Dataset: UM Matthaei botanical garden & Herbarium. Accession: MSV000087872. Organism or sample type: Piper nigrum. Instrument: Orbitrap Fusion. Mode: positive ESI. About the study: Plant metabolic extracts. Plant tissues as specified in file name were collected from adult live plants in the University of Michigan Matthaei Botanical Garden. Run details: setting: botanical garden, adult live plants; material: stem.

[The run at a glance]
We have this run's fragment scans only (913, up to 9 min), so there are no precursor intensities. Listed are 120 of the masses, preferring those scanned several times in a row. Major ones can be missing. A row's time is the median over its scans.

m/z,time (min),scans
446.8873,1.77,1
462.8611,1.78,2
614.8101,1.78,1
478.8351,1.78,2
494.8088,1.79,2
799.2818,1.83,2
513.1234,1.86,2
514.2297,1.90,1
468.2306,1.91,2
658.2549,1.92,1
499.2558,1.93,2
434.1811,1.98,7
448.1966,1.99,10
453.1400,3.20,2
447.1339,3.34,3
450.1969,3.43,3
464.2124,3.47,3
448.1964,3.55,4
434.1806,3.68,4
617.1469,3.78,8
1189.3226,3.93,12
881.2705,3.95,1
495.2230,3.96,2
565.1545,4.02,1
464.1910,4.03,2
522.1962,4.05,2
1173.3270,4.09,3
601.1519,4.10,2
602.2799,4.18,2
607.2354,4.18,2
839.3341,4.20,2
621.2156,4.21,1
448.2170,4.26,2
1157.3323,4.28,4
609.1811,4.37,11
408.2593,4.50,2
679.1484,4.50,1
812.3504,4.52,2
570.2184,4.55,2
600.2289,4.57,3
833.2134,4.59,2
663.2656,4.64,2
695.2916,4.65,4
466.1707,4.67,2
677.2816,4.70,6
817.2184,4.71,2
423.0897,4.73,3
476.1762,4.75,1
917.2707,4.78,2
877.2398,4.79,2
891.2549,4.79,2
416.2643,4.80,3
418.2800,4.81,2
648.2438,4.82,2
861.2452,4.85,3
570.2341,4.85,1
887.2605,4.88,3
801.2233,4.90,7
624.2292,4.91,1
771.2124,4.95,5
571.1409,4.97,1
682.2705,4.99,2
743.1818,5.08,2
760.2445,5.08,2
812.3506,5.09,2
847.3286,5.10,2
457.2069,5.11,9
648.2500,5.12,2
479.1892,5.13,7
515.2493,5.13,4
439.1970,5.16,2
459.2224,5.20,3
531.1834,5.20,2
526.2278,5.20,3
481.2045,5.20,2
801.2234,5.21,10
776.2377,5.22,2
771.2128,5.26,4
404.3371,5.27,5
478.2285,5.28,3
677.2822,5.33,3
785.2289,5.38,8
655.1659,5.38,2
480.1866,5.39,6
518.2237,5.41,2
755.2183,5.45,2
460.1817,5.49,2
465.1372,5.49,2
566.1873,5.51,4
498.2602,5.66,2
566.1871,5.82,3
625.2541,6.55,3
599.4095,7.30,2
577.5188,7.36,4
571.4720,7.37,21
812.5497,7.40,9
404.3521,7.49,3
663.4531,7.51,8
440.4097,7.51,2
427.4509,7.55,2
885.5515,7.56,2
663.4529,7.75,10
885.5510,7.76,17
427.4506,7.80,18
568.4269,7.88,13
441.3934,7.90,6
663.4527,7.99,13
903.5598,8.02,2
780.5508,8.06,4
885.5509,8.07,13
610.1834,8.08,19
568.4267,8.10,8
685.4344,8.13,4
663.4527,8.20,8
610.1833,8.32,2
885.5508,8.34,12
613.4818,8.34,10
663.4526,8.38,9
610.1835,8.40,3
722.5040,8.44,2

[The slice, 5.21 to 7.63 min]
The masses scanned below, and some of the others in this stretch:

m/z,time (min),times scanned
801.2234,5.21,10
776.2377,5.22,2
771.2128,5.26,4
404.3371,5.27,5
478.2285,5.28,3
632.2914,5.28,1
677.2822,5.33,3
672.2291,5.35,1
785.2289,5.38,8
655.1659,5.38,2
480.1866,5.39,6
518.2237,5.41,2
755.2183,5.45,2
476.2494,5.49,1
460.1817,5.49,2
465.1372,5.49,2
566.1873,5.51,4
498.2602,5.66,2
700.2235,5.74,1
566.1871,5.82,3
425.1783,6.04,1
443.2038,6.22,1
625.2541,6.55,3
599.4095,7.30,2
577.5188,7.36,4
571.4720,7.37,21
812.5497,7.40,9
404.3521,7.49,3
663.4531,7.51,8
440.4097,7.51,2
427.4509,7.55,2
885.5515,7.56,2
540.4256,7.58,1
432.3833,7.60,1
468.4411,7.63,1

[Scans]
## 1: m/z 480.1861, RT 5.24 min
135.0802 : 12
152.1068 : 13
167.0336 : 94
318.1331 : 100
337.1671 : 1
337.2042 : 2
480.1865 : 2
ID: The ion is C23H30NO10+.
Peak assignments:
m/z 135.0802 C9H11O+
m/z 152.1068 C9H14NO+
m/z 167.0336 C8H7O4+
m/z 318.1331 C17H20NO5+
m/z 480.1865 C23H30NO10+ precursor

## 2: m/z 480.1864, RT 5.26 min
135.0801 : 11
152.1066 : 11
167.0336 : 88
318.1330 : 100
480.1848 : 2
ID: C23H30NO10+; most likely C23H29NO10 as [M+H]+. No structure assigned.
Peak assignments:
m/z 135.0801 C9H11O+
m/z 152.1066 C9H14NO+
m/z 167.0336 C8H7O4+
m/z 318.1330 C17H20NO5+
m/z 480.1848 C23H30NO10+ precursor

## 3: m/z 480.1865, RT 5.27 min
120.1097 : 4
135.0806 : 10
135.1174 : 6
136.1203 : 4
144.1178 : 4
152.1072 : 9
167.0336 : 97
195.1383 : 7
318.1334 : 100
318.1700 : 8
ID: C23H30NO10+; most likely C23H29NO10 as [M+H]+. No structure assigned.
Peak assignments:
m/z 135.0806 C9H11O+
m/z 135.1174 C10H15+
m/z 152.1072 C9H14NO+
m/z 167.0336 C8H7O4+
m/z 195.1383 C12H19O2+
m/z 318.1334 C17H20NO5+
m/z 318.1700 C18H24NO4+

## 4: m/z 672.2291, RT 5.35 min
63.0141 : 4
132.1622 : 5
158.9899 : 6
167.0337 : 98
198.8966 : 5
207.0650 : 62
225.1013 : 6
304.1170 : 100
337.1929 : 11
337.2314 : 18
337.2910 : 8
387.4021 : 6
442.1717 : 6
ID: Best ion formula, uncertain: C33H38NO14+. Another ion of the same compound would help confirm this.
Peak assignments:
m/z 167.0337 C8H7O4+
m/z 207.0650 C11H11O4+
m/z 304.1170 C16H18NO5+
m/z 442.1717 C20H28NO10+

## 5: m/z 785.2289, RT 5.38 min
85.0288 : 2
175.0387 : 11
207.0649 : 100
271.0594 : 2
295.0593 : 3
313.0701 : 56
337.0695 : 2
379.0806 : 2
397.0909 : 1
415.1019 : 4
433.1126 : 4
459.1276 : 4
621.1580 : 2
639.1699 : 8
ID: C38H41O18+; most likely C38H40O18 as [M+H]+. No structure assigned. Likely class: Flavonoids.
Peak assignments:
m/z 175.0387 C10H7O3+
m/z 207.0649 C11H11O4+
m/z 313.0701 C17H13O6+
m/z 433.1126 C21H21O10+
m/z 639.1699 C32H31O14+

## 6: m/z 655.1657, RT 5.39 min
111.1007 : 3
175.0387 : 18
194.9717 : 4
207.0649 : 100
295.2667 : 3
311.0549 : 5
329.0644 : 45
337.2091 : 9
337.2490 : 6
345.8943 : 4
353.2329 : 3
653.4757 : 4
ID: C32H31O15+; most likely C32H30O15 as [M+H]+. No structure assigned. Likely class: Flavonoids.
Chance of each structure for C32H30O15 [M+H]+:
COc1cc(C=CC(=O)OC2C(c3c(O)cc4oc(-c5ccc(O)c(O)c5)cc(=O)c4c3O)OC(CO)C(O)C2O)cc(OC)c1O (in silico) (16%)
COc1cc(C=CC(=O)Oc2cc3oc(-c4ccc(O)c(O)c4)cc(=O)c3c(O)c2C2OC(CO)C(O)C(O)C2O)cc(OC)c1O (in silico) (5%)
other (79%)
Peak assignments:
m/z 175.0387 C10H7O3+
m/z 207.0649 C11H11O4+
m/z 311.0549 C17H11O6+
m/z 329.0644 C17H13O7+

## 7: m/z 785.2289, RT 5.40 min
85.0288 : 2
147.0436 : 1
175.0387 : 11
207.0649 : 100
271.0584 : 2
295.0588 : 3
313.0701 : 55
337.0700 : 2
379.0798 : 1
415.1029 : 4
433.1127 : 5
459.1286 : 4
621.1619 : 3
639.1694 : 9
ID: C38H41O18+; most likely C38H40O18 as [M+H]+. No structure assigned. Likely class: Flavonoids.
Peak assignments:
m/z 175.0387 C10H7O3+
m/z 207.0649 C11H11O4+
m/z 313.0701 C17H13O6+
m/z 433.1127 C21H21O10+
m/z 459.1286 C23H23O10+
m/z 639.1694 C32H31O14+

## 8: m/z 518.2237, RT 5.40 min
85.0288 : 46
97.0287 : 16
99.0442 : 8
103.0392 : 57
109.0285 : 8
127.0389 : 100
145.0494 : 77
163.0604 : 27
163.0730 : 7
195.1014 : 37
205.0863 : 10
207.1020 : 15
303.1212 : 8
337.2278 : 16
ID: C23H36NO12+; most likely C23H32O12 as [M+NH4]+. No structure assigned. Likely class: Saccharolipids.
Chance of each structure for C23H32O12 [M+NH4]+:
C=CCc1cc(OC)c(OC2OC(COC(=O)CC(C)(O)CC(=O)O)C(O)C(O)C2O)c(OC)c1 (in silico) (22%)
other (78%)
Peak assignments:
m/z 85.0288 C4H5O2+
m/z 97.0287 C5H5O2+
m/z 99.0442 C5H7O2+
m/z 103.0392 C4H7O3+
m/z 109.0285 C6H5O2+
m/z 127.0389 C6H7O3+
m/z 145.0494 C6H9O4+
m/z 163.0604 C6H11O5+
m/z 195.1014 C11H15O3+
m/z 205.0863 C12H13O3+
m/z 207.1020 C12H15O3+

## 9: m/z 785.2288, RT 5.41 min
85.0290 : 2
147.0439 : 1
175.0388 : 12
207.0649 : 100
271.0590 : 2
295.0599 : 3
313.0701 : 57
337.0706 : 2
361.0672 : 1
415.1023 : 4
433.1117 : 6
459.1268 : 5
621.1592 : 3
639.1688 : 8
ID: C38H41O18+; most likely C38H40O18 as [M+H]+. No structure assigned. Likely class: Flavonoids.
Peak assignments:
m/z 175.0388 C10H7O3+
m/z 207.0649 C11H11O4+
m/z 313.0701 C17H13O6+
m/z 433.1117 C21H21O10+
m/z 459.1268 C23H23O10+
m/z 639.1688 C32H31O14+

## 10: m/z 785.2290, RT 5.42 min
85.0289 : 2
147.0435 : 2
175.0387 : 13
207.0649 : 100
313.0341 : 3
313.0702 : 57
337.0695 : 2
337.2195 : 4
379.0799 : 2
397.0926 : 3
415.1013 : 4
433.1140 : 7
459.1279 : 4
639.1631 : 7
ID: C38H41O18+; most likely C38H40O18 as [M+H]+. No structure assigned. Likely class: Flavonoids.
Peak assignments:
m/z 175.0387 C10H7O3+
m/z 207.0649 C11H11O4+
m/z 313.0702 C17H13O6+
m/z 433.1140 C21H21O10+
m/z 459.1279 C23H23O10+

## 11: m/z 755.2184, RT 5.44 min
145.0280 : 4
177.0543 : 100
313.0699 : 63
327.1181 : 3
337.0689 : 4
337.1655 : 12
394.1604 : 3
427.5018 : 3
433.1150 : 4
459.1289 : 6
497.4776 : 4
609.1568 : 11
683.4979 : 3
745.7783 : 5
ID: C37H39O17+; most likely C37H38O17 as [M+H]+. No structure assigned. Likely class: Flavonoids.
Chance of each structure for C37H38O17 [M+H]+:
COc1cc(C=CC(=O)OCC2OC(c3c(O)cc4oc(-c5ccc(O)cc5)cc(=O)c4c3O)C(OC3OC(C)C(O)C(O)C3O)C(O)C2O)ccc1O (in silico) (9%)
COc1cc(C=CC(=O)OCC2OC(c3c(O)cc(O)c4c(=O)cc(-c5ccc(O)cc5)oc34)C(OC3OC(C)C(O)C(O)C3O)C(O)C2O)ccc1O (in silico) (6%)
other (85%)
Peak assignments:
m/z 145.0280 C9H5O2+
m/z 177.0543 C10H9O3+
m/z 313.0699 C17H13O6+
m/z 337.1655 C18H25O6+
m/z 459.1289 C23H23O10+

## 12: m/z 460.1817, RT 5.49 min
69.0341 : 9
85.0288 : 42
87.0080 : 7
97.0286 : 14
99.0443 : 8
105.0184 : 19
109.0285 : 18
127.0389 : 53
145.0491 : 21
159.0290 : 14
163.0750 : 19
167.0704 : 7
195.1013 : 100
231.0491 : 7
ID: C20H30NO11+; most likely C20H26O11 as [M+NH4]+. No structure assigned.
Chance of each structure for C20H26O11 [M+NH4]+:
C=CCc1cc(OC)c(OC2OC(COC(=O)CC(=O)O)C(O)C(O)C2O)c(OC)c1 (in silico) (11%)
other (89%)
Peak assignments:
m/z 69.0341 C4H5O+
m/z 85.0288 C4H5O2+
m/z 87.0080 C3H3O3+
m/z 97.0286 C5H5O2+
m/z 99.0443 C5H7O2+
m/z 105.0184 C3H5O4+
m/z 109.0285 C6H5O2+
m/z 127.0389 C6H7O3+
m/z 145.0491 C6H9O4+
m/z 159.0290 C6H7O5+
m/z 163.0750 C10H11O2+
m/z 167.0704 C9H11O3+
m/z 195.1013 C11H15O3+
m/z 231.0491 C9H11O7+

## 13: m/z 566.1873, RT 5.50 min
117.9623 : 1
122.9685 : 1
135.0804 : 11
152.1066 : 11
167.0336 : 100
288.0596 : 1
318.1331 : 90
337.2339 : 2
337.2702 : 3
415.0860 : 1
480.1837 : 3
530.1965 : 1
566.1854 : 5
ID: C26H32NO13+; most likely C26H31NO13 as [M+H]+. No structure assigned.
Peak assignments:
m/z 135.0804 C9H11O+
m/z 152.1066 C9H14NO+
m/z 167.0336 C8H7O4+
m/z 318.1331 C17H20NO5+
m/z 566.1854 C26H32NO13+ precursor

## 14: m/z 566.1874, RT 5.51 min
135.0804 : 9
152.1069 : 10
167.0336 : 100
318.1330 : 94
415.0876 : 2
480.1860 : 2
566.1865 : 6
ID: C26H32NO13+; most likely C26H31NO13 as [M+H]+. No structure assigned.
Peak assignments:
m/z 135.0804 C9H11O+
m/z 152.1069 C9H14NO+
m/z 167.0336 C8H7O4+
m/z 318.1330 C17H20NO5+
m/z 566.1865 C26H32NO13+ precursor

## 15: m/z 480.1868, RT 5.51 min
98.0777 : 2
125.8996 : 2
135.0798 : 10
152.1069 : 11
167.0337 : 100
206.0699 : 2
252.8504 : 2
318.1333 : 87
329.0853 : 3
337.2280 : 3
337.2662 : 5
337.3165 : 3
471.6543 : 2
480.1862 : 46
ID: C23H30NO10+; most likely C23H29NO10 as [M+H]+. No structure assigned.
Peak assignments:
m/z 135.0798 C9H11O+
m/z 152.1069 C9H14NO+
m/z 167.0337 C8H7O4+
m/z 318.1333 C17H20NO5+
m/z 480.1862 C23H30NO10+ precursor

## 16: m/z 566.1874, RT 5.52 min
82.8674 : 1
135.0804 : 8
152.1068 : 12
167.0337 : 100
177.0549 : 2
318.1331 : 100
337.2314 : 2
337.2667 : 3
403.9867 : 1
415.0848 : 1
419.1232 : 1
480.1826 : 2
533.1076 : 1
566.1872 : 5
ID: C26H32NO13+; most likely C26H31NO13 as [M+H]+. No structure assigned.
Peak assignments:
m/z 135.0804 C9H11O+
m/z 152.1068 C9H14NO+
m/z 167.0337 C8H7O4+
m/z 318.1331 C17H20NO5+
m/z 566.1872 C26H32NO13+ precursor

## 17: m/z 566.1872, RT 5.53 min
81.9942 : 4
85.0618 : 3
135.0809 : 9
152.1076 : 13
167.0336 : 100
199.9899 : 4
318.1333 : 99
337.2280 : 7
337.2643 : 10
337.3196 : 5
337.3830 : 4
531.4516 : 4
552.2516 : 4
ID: C26H32NO13+; most likely C26H31NO13 as [M+H]+. No structure assigned.
Peak assignments:
m/z 135.0809 C9H11O+
m/z 152.1076 C9H14NO+
m/z 167.0336 C8H7O4+
m/z 318.1333 C17H20NO5+

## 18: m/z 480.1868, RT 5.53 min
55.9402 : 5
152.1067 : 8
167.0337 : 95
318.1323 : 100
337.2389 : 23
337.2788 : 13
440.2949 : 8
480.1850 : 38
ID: C23H30NO10+; most likely C23H29NO10 as [M+H]+. No structure assigned.
Peak assignments:
m/z 152.1067 C9H14NO+
m/z 167.0337 C8H7O4+
m/z 318.1323 C17H20NO5+
m/z 480.1850 C23H30NO10+ precursor

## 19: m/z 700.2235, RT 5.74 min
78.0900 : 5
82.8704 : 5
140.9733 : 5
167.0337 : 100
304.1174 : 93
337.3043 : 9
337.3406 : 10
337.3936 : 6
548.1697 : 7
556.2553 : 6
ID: Tentative formulas, best first: C34H38NO15+, score 0.49. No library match.

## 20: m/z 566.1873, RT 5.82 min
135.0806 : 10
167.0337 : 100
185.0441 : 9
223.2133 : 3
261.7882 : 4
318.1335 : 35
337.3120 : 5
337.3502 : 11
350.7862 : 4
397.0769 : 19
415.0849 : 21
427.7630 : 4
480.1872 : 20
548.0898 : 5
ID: C26H32NO13+; most likely C26H31NO13 as [M+H]+. No structure assigned.
Peak assignments:
m/z 135.0806 C9H11O+
m/z 167.0337 C8H7O4+
m/z 185.0441 C8H9O5+
m/z 318.1335 C17H20NO5+
m/z 397.0769 C17H17O11+
m/z 480.1872 C23H30NO10+

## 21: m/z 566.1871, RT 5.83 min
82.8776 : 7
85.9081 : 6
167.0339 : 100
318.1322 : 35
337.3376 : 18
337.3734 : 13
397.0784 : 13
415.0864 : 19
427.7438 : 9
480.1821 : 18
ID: The ion is C26H32NO13+.
Peak assignments:
m/z 167.0339 C8H7O4+
m/z 318.1322 C14H22O8+•
m/z 397.0784 C17H17O11+
m/z 415.0864 C17H19O12+

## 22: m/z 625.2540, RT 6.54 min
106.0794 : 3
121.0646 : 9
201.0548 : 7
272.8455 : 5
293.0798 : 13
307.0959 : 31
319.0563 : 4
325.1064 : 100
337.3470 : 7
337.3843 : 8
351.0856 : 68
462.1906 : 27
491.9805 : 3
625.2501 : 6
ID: Grossamide or its isomer, COc1cc(C2Oc3c(OC)cc(C=CC(=O)NCCc4ccc(O)cc4)cc3C2C(=O)NCCc2ccc(O)cc2)ccc1O or a close isomer (C36H36N2O8, [M+H]+). Likely class: 2-arylbenzofuran flavonoids.
Chance of each structure for C36H36N2O8 [M+H]+:
Grossamide or its isomer, COc1cc(C2Oc3c(OC)cc(C=CC(=O)NCCc4ccc(O)cc4)cc3C2C(=O)NCCc2ccc(O)cc2)ccc1O (49%)
COc1cc(C=C(Oc2ccc(C=CC(=O)NCCc3ccc(O)cc3)cc2OC)C(=O)NCCc2ccc(O)cc2)ccc1O (3%)
other (48%)
Peak assignments:
m/z 121.0646 C8H9O+
m/z 201.0548 C12H9O3+
m/z 293.0798 C18H13O4+
m/z 307.0959 C19H15O4+
m/z 325.1064 C19H17O5+
m/z 351.0856 C20H15O6+
m/z 462.1906 C27H28NO6+
m/z 625.2501 C36H37N2O8+ precursor

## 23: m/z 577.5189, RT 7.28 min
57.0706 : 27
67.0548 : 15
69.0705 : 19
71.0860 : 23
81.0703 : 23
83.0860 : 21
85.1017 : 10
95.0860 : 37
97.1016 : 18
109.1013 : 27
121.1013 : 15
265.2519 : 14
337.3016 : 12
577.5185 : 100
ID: The ion is C37H69O4+. Likely class: Glycerolipids.
Peak assignments:
m/z 57.0706 C4H9+
m/z 67.0548 C5H7+
m/z 69.0705 C5H9+
m/z 71.0860 C5H11+
m/z 81.0703 C6H9+
m/z 83.0860 C6H11+
m/z 85.1017 C6H13+
m/z 95.0860 C7H11+
m/z 97.1016 C7H13+
m/z 109.1013 C8H13+
m/z 121.1013 C9H13+
m/z 265.2519 C18H33O+
m/z 577.5185 C37H69O4+ precursor

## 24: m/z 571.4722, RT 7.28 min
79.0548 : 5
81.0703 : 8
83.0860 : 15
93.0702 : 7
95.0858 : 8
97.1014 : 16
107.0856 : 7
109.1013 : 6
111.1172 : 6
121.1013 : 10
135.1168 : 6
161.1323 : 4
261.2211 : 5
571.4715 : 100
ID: The ion is C37H63O4+. Likely class: Glycerolipids.
Peak assignments:
m/z 79.0548 C6H7+
m/z 81.0703 C6H9+
m/z 83.0860 C6H11+
m/z 93.0702 C7H9+
m/z 95.0858 C7H11+
m/z 97.1014 C7H13+
m/z 107.0856 C8H11+
m/z 109.1013 C8H13+
m/z 111.1172 C8H15+
m/z 121.1013 C9H13+
m/z 135.1168 C10H15+
m/z 161.1323 C12H17+
m/z 261.2211 C18H29O+
m/z 571.4715 C37H63O4+ precursor

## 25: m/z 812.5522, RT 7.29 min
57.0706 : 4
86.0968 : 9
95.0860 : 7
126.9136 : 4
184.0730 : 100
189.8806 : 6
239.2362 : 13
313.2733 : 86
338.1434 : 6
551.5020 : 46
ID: sulfoquinovosyldiacylglycerol; SQDG 16:0_16:0; C41H78O12S; [M+NH4]+. The spectrum gives chain length, not branching or attachment site.
Peak assignments:
m/z 57.0706 C4H9+
m/z 95.0860 C7H11+
m/z 239.2362 C16H31O+
m/z 313.2733 C19H37O3+
m/z 551.5020 C35H67O4+

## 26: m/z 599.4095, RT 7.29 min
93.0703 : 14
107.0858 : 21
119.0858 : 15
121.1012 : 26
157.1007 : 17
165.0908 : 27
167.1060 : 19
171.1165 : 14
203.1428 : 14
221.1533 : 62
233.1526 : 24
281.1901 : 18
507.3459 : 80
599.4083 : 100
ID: The ion is C40H55O4+. Likely class: Prenol lipids.
Peak assignments:
m/z 93.0703 C7H9+
m/z 107.0858 C8H11+
m/z 119.0858 C9H11+
m/z 121.1012 C9H13+
m/z 157.1007 C12H13+
m/z 165.0908 C10H13O2+
m/z 167.1060 C10H15O2+
m/z 171.1165 C13H15+
m/z 203.1428 C14H19O+
m/z 221.1533 C14H21O2+
m/z 233.1526 C15H21O2+
m/z 281.1901 C20H25O+
m/z 507.3459 C33H47O4+
m/z 599.4083 C40H55O4+ precursor

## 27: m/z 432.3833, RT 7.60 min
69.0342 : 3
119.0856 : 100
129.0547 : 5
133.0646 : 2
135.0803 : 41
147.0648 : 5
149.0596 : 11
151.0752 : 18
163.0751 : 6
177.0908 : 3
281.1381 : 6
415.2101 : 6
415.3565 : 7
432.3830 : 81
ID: Best ion formula, uncertain: C28H50NO2+.
Peak assignments:
m/z 119.0856 C9H11+
m/z 135.0803 C9H11O+
m/z 149.0596 C9H9O2+
m/z 151.0752 C9H11O2+
m/z 163.0751 C10H11O2+
m/z 415.3565 C28H47O2+
m/z 432.3830 C28H50NO2+ precursor

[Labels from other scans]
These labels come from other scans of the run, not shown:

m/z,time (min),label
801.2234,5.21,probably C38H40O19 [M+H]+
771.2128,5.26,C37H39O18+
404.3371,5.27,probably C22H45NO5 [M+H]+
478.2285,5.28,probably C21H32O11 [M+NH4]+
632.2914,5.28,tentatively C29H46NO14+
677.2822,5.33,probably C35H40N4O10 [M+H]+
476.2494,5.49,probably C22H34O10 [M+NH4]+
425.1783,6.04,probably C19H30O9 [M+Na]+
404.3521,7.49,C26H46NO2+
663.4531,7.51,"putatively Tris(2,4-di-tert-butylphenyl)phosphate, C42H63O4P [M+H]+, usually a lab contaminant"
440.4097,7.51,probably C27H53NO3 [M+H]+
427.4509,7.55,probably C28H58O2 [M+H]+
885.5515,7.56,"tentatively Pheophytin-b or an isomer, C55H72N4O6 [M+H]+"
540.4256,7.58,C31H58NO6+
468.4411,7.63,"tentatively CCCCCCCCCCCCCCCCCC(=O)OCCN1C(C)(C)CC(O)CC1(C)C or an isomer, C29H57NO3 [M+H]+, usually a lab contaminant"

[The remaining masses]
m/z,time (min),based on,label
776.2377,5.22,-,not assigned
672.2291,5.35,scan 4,tentatively C33H38NO14+
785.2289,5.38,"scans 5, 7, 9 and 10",probably C38H40O18 [M+H]+
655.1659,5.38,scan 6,probably C32H30O15 [M+H]+
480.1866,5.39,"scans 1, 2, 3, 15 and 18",probably C23H29NO10 [M+H]+
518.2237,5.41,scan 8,probably C23H32O12 [M+NH4]+
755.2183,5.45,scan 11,probably C37H38O17 [M+H]+
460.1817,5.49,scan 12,probably C20H26O11 [M+NH4]+
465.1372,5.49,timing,probably [M+Na]+ of the molecule that gives 460.1817 (C20H26O11)
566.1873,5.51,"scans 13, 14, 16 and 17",probably C26H31NO13 [M+H]+
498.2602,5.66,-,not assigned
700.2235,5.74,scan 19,not assigned
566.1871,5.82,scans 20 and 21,probably C26H31NO13 [M+H]+
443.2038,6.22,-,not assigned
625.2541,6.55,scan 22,"Grossamide or its isomer, C36H36N2O8 [M+H]+"
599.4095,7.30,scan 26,C40H55O4+
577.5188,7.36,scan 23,C37H69O4+
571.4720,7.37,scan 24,C37H63O4+
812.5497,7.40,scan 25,"SQDG 16:0_16:0, C41H78O12S [M+NH4]+"
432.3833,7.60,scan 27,tentatively C28H50NO2+

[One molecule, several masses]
- At 5.49 min, 2 masses probably come from one molecule, C20H26O11: 460.1817 [M+NH4]+ and 465.1372 [M+Na]+.